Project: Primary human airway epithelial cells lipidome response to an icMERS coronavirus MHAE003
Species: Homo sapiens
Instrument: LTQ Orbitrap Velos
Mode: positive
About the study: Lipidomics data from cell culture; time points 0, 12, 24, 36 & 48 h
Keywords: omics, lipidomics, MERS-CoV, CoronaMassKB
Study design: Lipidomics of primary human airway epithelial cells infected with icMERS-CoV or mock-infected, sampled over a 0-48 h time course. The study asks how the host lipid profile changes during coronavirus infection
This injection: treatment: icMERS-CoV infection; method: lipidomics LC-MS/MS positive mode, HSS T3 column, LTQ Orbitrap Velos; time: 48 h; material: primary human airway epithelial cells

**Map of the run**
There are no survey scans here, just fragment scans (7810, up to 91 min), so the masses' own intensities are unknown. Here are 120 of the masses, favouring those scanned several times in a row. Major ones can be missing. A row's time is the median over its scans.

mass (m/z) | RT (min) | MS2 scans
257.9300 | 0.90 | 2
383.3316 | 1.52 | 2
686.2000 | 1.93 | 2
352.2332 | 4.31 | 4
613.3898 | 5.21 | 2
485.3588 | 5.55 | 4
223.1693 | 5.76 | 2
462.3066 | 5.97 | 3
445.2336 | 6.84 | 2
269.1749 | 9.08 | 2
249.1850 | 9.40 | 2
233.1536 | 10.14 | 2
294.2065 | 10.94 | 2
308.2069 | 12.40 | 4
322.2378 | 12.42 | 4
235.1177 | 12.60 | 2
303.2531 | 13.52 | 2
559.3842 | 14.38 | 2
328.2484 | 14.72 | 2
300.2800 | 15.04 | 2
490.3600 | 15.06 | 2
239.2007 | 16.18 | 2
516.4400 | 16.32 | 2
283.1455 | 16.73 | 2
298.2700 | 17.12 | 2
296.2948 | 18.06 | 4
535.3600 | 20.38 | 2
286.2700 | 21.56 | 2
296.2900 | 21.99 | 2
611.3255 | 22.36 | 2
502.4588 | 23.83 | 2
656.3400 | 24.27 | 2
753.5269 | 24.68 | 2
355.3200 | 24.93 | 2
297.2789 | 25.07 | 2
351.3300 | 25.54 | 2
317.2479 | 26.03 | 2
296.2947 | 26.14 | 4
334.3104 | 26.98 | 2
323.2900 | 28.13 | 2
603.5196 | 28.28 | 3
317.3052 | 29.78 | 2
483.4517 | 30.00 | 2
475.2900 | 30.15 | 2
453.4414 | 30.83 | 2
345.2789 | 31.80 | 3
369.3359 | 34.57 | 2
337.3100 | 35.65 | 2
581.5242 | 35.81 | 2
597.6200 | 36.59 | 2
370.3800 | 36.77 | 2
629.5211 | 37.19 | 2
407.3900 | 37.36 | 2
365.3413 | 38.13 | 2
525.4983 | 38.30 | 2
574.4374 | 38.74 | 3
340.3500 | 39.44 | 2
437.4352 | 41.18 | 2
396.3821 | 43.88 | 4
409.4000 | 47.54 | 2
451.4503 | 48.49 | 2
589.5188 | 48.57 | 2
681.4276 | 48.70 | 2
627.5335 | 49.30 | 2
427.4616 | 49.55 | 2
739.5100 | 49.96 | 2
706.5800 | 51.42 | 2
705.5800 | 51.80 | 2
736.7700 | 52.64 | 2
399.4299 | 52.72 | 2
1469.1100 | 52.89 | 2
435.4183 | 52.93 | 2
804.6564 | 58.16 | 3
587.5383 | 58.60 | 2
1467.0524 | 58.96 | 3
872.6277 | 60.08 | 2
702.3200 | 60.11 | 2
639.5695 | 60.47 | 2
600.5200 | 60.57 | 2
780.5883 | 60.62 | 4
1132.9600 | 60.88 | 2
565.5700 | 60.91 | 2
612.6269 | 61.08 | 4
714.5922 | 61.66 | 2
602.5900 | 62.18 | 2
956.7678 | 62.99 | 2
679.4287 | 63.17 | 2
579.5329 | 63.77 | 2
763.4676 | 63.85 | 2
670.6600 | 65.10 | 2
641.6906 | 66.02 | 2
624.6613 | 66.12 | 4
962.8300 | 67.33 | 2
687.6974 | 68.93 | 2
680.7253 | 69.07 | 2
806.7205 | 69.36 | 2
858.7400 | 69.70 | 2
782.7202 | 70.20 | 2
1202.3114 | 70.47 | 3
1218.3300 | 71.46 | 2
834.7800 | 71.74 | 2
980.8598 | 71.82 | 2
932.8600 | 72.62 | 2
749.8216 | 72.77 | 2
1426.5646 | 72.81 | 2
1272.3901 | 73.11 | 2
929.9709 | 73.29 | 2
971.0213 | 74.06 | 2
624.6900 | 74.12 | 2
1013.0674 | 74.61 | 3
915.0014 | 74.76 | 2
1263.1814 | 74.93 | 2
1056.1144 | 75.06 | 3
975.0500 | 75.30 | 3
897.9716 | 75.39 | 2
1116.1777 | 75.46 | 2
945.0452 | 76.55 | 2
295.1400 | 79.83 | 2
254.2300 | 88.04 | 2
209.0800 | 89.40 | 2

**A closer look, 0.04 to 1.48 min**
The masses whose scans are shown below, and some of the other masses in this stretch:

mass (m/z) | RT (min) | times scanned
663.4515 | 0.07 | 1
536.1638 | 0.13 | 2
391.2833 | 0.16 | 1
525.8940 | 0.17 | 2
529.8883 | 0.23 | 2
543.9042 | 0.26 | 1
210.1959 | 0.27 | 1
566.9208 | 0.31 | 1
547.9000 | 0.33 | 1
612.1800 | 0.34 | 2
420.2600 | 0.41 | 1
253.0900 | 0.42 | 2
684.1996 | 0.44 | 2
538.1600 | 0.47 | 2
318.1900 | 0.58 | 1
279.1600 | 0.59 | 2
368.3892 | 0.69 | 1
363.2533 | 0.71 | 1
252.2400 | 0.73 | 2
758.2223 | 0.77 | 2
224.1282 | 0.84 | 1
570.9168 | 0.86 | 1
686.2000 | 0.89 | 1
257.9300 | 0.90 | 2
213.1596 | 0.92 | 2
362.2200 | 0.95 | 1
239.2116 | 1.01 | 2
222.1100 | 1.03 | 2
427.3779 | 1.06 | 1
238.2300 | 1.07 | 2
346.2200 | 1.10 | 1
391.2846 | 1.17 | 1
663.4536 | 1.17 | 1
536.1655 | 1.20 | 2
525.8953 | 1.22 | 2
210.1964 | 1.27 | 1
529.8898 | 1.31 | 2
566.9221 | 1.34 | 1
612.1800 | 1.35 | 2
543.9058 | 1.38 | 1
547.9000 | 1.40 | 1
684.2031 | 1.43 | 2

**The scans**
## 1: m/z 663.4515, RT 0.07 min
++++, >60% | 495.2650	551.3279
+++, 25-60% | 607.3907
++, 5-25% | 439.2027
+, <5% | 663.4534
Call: Likely Tris(2,4-di-tert-butylphenyl)phosphate, CC(C)(C)c1ccc(OP(=O)(Oc2ccc(C(C)(C)C)cc2C(C)(C)C)Oc2ccc(C(C)(C)C)cc2C(C)(C)C)c(C(C)(C)C)c1 (C42H63O4P, [M+H]+). Likely class: Organic phosphoric acids and derivatives.
Chance of each structure for C42H63O4P [M+H]+: 80% Tris(2,4-di-tert-butylphenyl)phosphate, CC(C)(C)c1ccc(OP(=O)(Oc2ccc(C(C)(C)C)cc2C(C)(C)C)Oc2ccc(C(C)(C)C)cc2C(C)(C)C)c(C(C)(C)C)c1; 4% tris(3,5-ditert-butylphenyl) phosphate, CC(C)(C)c1cc(OP(=O)(Oc2cc(C(C)(C)C)cc(C(C)(C)C)c2)Oc2cc(C(C)(C)C)cc(C(C)(C)C)c2)cc(C(C)(C)C)c1; 16% other
Peak formulas, by exact mass: 439.2027 = C26H32O4P+; 495.2650 = C30H40O4P+; 551.3279 = C34H48O4P+; 607.3907 = C38H56O4P+; 663.4534 = precursor

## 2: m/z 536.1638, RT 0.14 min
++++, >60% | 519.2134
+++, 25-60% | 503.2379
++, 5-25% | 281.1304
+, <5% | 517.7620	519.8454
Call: Best ion formula, uncertain: C26H26F4N3O3S+. Much of the strong signal is not assigned to this ion.

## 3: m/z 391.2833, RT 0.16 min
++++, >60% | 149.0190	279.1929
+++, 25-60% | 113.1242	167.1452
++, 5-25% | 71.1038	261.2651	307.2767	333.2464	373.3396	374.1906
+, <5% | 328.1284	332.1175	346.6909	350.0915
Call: Best ion formula, uncertain: C24H39O4+. Much of the strong signal is not assigned to this ion.

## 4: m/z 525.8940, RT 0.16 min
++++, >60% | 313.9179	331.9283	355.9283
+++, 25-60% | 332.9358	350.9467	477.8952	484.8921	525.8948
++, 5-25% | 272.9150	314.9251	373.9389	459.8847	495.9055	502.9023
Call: Likely inorganic or metal-containing ion.

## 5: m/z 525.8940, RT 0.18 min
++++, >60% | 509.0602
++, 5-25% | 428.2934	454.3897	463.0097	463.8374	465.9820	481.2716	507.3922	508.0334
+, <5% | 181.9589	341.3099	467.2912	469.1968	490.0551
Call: Likely inorganic or metal-containing ion. A better scan would help confirm this.

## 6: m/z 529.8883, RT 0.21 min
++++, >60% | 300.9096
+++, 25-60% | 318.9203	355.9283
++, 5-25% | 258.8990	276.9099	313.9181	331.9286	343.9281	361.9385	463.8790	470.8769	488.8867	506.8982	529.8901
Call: Likely inorganic or metal-containing ion.

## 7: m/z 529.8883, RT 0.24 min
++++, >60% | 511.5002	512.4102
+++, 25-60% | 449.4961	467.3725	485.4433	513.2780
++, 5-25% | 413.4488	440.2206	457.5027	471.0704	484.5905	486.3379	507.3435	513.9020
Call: Likely inorganic or metal-containing ion. A better scan would help confirm this.

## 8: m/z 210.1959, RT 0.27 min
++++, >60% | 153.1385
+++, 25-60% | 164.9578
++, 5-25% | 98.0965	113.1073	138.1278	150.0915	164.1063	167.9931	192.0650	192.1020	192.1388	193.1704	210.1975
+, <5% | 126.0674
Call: Likely formula C12H23N3 ([M+H]+, ion C12H24N3+). A better scan would help confirm this.
Peak formulas, by exact mass: 98.0965 = C6H12N+; 113.1073 = C6H13N2+; 138.1278 = C9H16N+; 153.1385 = C9H17N2+; 193.1704 = C12H21N2+; 210.1975 = precursor

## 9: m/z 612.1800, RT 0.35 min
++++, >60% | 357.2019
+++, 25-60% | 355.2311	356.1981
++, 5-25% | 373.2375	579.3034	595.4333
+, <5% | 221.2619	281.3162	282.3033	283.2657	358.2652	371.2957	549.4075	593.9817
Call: Likely siloxane background ion. A better scan would help confirm this.

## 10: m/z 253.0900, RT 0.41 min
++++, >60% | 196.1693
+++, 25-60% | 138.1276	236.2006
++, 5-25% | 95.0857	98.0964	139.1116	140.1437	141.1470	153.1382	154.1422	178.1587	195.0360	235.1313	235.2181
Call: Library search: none. No formula scored well. By mass alone: 95.0857 C7H11+.

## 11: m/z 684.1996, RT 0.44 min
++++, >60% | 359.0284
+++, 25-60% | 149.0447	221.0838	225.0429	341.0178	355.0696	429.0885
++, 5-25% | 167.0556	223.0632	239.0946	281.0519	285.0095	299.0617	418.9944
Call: Likely siloxane background ion.

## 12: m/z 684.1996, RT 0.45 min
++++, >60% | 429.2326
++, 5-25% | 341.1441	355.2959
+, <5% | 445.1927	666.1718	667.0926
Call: Likely siloxane background ion. A better scan would help confirm this.

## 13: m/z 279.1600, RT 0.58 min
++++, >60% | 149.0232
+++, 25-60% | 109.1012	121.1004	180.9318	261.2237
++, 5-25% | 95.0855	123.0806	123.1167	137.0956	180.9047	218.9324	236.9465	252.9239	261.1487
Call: Best ion formula, uncertain: C16H23O4+. A better scan would help confirm this.

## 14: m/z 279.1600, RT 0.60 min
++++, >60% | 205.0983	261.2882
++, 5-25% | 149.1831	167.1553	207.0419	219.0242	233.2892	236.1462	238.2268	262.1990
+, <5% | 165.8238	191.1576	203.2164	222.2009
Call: Best ion formula, uncertain: C16H23O4+. A better scan would help confirm this. Much of the strong signal is not assigned to this ion.

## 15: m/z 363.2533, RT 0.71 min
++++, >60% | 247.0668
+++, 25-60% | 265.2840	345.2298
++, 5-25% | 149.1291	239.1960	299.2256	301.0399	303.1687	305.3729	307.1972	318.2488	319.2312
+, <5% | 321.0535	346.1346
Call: Best ion formula, uncertain: C22H35O4+. A better scan would help confirm this. Much of the strong signal is not assigned to this ion.

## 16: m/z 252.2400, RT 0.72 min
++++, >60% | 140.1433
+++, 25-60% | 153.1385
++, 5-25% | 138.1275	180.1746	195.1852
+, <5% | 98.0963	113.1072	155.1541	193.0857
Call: Likely formula C15H29N3 ([M+H]+, ion C15H30N3+).
Peak formulas, by exact mass: 138.1275 = C9H16N+; 140.1433 = C9H18N+; 153.1385 = C9H17N2+; 155.1541 = C9H19N2+; 180.1746 = C12H22N+; 195.1852 = C12H23N2+

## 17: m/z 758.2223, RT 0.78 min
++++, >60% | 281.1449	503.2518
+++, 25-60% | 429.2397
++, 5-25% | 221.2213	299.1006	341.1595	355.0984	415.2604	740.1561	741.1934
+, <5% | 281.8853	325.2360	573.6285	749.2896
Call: Likely siloxane background ion. A better scan would help confirm this.

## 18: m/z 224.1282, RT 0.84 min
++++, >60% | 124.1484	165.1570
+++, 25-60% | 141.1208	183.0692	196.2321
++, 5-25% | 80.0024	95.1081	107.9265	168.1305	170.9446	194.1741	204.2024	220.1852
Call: Best ion formula, uncertain: C12H18NO3+. A better scan would help confirm this. Much of the strong signal is not assigned to this ion.

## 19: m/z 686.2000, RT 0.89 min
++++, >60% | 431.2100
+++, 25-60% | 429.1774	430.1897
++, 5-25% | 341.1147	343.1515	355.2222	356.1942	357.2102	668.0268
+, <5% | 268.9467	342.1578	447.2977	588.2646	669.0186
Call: Likely siloxane background ion. A better scan would help confirm this.

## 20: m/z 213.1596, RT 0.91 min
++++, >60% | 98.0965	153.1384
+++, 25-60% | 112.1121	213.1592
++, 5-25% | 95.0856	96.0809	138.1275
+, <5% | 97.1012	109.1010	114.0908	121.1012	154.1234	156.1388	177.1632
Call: Likely formula C11H20N2O2 ([M+H]+, ion C11H21N2O2+).
Peak formulas, by exact mass: 95.0856 = C7H11+; 96.0809 = C6H10N+; 98.0965 = C6H12N+; 112.1121 = C7H14N+; 121.1012 = C9H13+; 138.1275 = C9H16N+; 153.1384 = C9H17N2+; 213.1592 = precursor

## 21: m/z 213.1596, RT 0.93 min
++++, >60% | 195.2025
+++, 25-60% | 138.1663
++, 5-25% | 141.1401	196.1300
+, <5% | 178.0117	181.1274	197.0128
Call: The ion is C11H21N2O2+. A better scan would help confirm this. Much of the strong signal is not assigned to this ion.

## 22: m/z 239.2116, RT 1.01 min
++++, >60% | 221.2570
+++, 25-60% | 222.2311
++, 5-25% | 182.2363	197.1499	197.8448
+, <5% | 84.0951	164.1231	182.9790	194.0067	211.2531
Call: The ion is C14H27N2O+. A better scan would help confirm this. Much of the strong signal is not assigned to this ion.

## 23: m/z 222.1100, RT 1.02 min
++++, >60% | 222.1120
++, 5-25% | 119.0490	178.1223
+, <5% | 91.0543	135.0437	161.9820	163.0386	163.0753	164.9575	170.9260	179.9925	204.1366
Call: Likely formula C12H15NO3 ([M+H]+, ion C12H16NO3+).
Peak formulas, by exact mass: 119.0490 = C8H7O+; 163.0386 = C9H7O3+; 163.0753 = C10H11O2+; 178.1223 = C11H16NO+; 222.1120 = precursor

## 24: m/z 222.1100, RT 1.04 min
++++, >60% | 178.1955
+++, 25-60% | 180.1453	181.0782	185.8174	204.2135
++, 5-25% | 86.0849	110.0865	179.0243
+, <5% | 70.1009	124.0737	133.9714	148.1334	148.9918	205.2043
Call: Best ion formula, uncertain: C12H16NO3+. A better scan would help confirm this. Much of the strong signal is not assigned to this ion.

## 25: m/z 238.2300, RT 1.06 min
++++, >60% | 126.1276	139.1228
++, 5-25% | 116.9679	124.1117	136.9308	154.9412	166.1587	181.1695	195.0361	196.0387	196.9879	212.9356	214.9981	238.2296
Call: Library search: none. No formula scored well.

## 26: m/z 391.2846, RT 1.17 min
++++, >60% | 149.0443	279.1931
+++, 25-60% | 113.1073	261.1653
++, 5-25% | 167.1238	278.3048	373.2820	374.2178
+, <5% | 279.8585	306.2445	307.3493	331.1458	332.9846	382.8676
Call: Best ion formula, uncertain: C24H39O4+. A better scan would help confirm this. Much of the strong signal is not assigned to this ion.

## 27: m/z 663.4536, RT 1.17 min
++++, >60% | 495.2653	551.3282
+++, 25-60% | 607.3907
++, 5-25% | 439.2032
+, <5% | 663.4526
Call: Likely Tris(2,4-di-tert-butylphenyl)phosphate, CC(C)(C)c1ccc(OP(=O)(Oc2ccc(C(C)(C)C)cc2C(C)(C)C)Oc2ccc(C(C)(C)C)cc2C(C)(C)C)c(C(C)(C)C)c1 (C42H63O4P, [M+H]+). Likely class: Organic phosphoric acids and derivatives.
Chance of each structure for C42H63O4P [M+H]+: 80% Tris(2,4-di-tert-butylphenyl)phosphate, CC(C)(C)c1ccc(OP(=O)(Oc2ccc(C(C)(C)C)cc2C(C)(C)C)Oc2ccc(C(C)(C)C)cc2C(C)(C)C)c(C(C)(C)C)c1; 4% tris(3,5-ditert-butylphenyl) phosphate, CC(C)(C)c1cc(OP(=O)(Oc2cc(C(C)(C)C)cc(C(C)(C)C)c2)Oc2cc(C(C)(C)C)cc(C(C)(C)C)c2)cc(C(C)(C)C)c1; 16% other
Peak formulas, by exact mass: 439.2032 = C26H32O4P+; 495.2653 = C30H40O4P+; 551.3282 = C34H48O4P+; 607.3907 = C38H56O4P+; 663.4526 = precursor

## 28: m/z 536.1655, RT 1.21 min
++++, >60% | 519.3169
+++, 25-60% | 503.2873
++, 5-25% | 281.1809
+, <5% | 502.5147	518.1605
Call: Likely siloxane background ion. A better scan would help confirm this.

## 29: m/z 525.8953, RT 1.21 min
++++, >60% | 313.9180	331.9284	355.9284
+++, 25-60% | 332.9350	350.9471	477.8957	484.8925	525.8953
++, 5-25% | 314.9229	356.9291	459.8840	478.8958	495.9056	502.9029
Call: Likely inorganic or metal-containing ion.

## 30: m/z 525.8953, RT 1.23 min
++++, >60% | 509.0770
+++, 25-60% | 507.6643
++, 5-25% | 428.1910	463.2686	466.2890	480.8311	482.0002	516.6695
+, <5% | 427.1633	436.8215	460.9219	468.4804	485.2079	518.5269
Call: Likely inorganic or metal-containing ion. A better scan would help confirm this.

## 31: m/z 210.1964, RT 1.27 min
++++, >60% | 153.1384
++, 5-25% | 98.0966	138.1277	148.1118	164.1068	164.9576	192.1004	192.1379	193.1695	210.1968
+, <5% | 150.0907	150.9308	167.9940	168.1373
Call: Likely formula C12H23N3 ([M+H]+, ion C12H24N3+). A better scan would help confirm this.
Peak formulas, by exact mass: 98.0966 = C6H12N+; 138.1277 = C9H16N+; 153.1384 = C9H17N2+; 193.1695 = C12H21N2+; 210.1968 = precursor

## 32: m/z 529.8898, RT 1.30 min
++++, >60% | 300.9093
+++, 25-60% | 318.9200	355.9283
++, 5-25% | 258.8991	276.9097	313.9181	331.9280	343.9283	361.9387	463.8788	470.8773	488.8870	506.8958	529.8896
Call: Likely inorganic or metal-containing ion.

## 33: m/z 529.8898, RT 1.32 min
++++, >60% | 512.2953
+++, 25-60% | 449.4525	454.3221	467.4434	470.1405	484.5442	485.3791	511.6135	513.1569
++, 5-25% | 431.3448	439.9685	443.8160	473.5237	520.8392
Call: Likely inorganic or metal-containing ion. A better scan would help confirm this.

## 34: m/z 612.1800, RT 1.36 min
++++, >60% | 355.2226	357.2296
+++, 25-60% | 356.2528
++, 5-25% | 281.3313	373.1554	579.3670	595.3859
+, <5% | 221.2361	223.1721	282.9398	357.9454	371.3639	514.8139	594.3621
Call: Likely siloxane background ion. A better scan would help confirm this.

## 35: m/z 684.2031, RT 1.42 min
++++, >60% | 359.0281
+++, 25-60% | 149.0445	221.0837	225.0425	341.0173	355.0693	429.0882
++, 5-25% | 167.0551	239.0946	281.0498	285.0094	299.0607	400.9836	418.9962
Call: Likely siloxane background ion.

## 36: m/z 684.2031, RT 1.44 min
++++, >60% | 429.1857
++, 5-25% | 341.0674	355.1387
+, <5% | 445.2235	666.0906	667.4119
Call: Likely siloxane background ion. A better scan would help confirm this.

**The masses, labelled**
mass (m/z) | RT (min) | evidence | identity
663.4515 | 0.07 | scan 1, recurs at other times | likely Tris(2,4-di-tert-butylphenyl)phosphate, C42H63O4P [M+H]+, usually a lab contaminant (perhaps background, or a peak's tail)
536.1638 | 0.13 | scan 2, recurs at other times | tentatively C26H26F4N3O3S+ (the spectrum may be mixed) (perhaps background, or a peak's tail)
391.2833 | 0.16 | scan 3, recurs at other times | tentatively C24H39O4+ (the spectrum may be mixed) (perhaps background, or a peak's tail)
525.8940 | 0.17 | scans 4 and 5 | probably an inorganic or metal-containing ion
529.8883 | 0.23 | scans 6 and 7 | probably an inorganic or metal-containing ion
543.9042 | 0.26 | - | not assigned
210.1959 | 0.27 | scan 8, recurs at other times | probably C12H23N3 [M+H]+ (perhaps background, or a peak's tail)
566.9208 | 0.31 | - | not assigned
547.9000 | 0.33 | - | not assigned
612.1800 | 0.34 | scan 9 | probably a siloxane background ion
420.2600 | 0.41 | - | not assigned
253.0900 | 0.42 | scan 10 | not assigned
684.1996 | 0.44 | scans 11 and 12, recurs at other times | probably a siloxane background ion (perhaps background, or a peak's tail)
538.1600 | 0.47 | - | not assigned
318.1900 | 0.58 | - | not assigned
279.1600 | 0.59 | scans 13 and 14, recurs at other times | tentatively C16H23O4+ (perhaps background, or a peak's tail)
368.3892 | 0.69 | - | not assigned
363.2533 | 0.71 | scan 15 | tentatively C22H35O4+ (the spectrum may be mixed)
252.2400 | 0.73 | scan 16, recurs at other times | probably C15H29N3 [M+H]+ (perhaps background, or a peak's tail)
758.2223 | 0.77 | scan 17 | probably a siloxane background ion
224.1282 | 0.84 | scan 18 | tentatively C12H18NO3+ (the spectrum may be mixed)
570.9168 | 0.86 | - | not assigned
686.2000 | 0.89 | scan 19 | probably a siloxane background ion
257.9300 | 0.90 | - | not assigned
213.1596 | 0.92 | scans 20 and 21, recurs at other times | probably C11H20N2O2 [M+H]+ (perhaps background, or a peak's tail)
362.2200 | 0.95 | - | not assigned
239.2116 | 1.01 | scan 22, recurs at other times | probably C14H27N2O+ (the spectrum may be mixed) (perhaps background, or a peak's tail)
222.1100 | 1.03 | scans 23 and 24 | probably C12H15NO3 [M+H]+
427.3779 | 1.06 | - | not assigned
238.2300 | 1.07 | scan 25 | not assigned
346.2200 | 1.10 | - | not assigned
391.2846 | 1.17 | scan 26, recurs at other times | tentatively C24H39O4+ (the spectrum may be mixed) (perhaps background, or a peak's tail)
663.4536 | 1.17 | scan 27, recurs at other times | likely Tris(2,4-di-tert-butylphenyl)phosphate, C42H63O4P [M+H]+, usually a lab contaminant (perhaps background, or a peak's tail)
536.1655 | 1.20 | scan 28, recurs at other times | probably a siloxane background ion (perhaps background, or a peak's tail)
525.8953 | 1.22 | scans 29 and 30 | probably an inorganic or metal-containing ion
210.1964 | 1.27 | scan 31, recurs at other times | probably C12H23N3 [M+H]+ (perhaps background, or a peak's tail)
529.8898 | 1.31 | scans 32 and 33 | probably an inorganic or metal-containing ion
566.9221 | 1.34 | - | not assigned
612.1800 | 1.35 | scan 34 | probably a siloxane background ion
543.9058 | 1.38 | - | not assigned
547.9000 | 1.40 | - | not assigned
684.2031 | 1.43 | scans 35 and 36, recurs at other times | probably a siloxane background ion (perhaps background, or a peak's tail)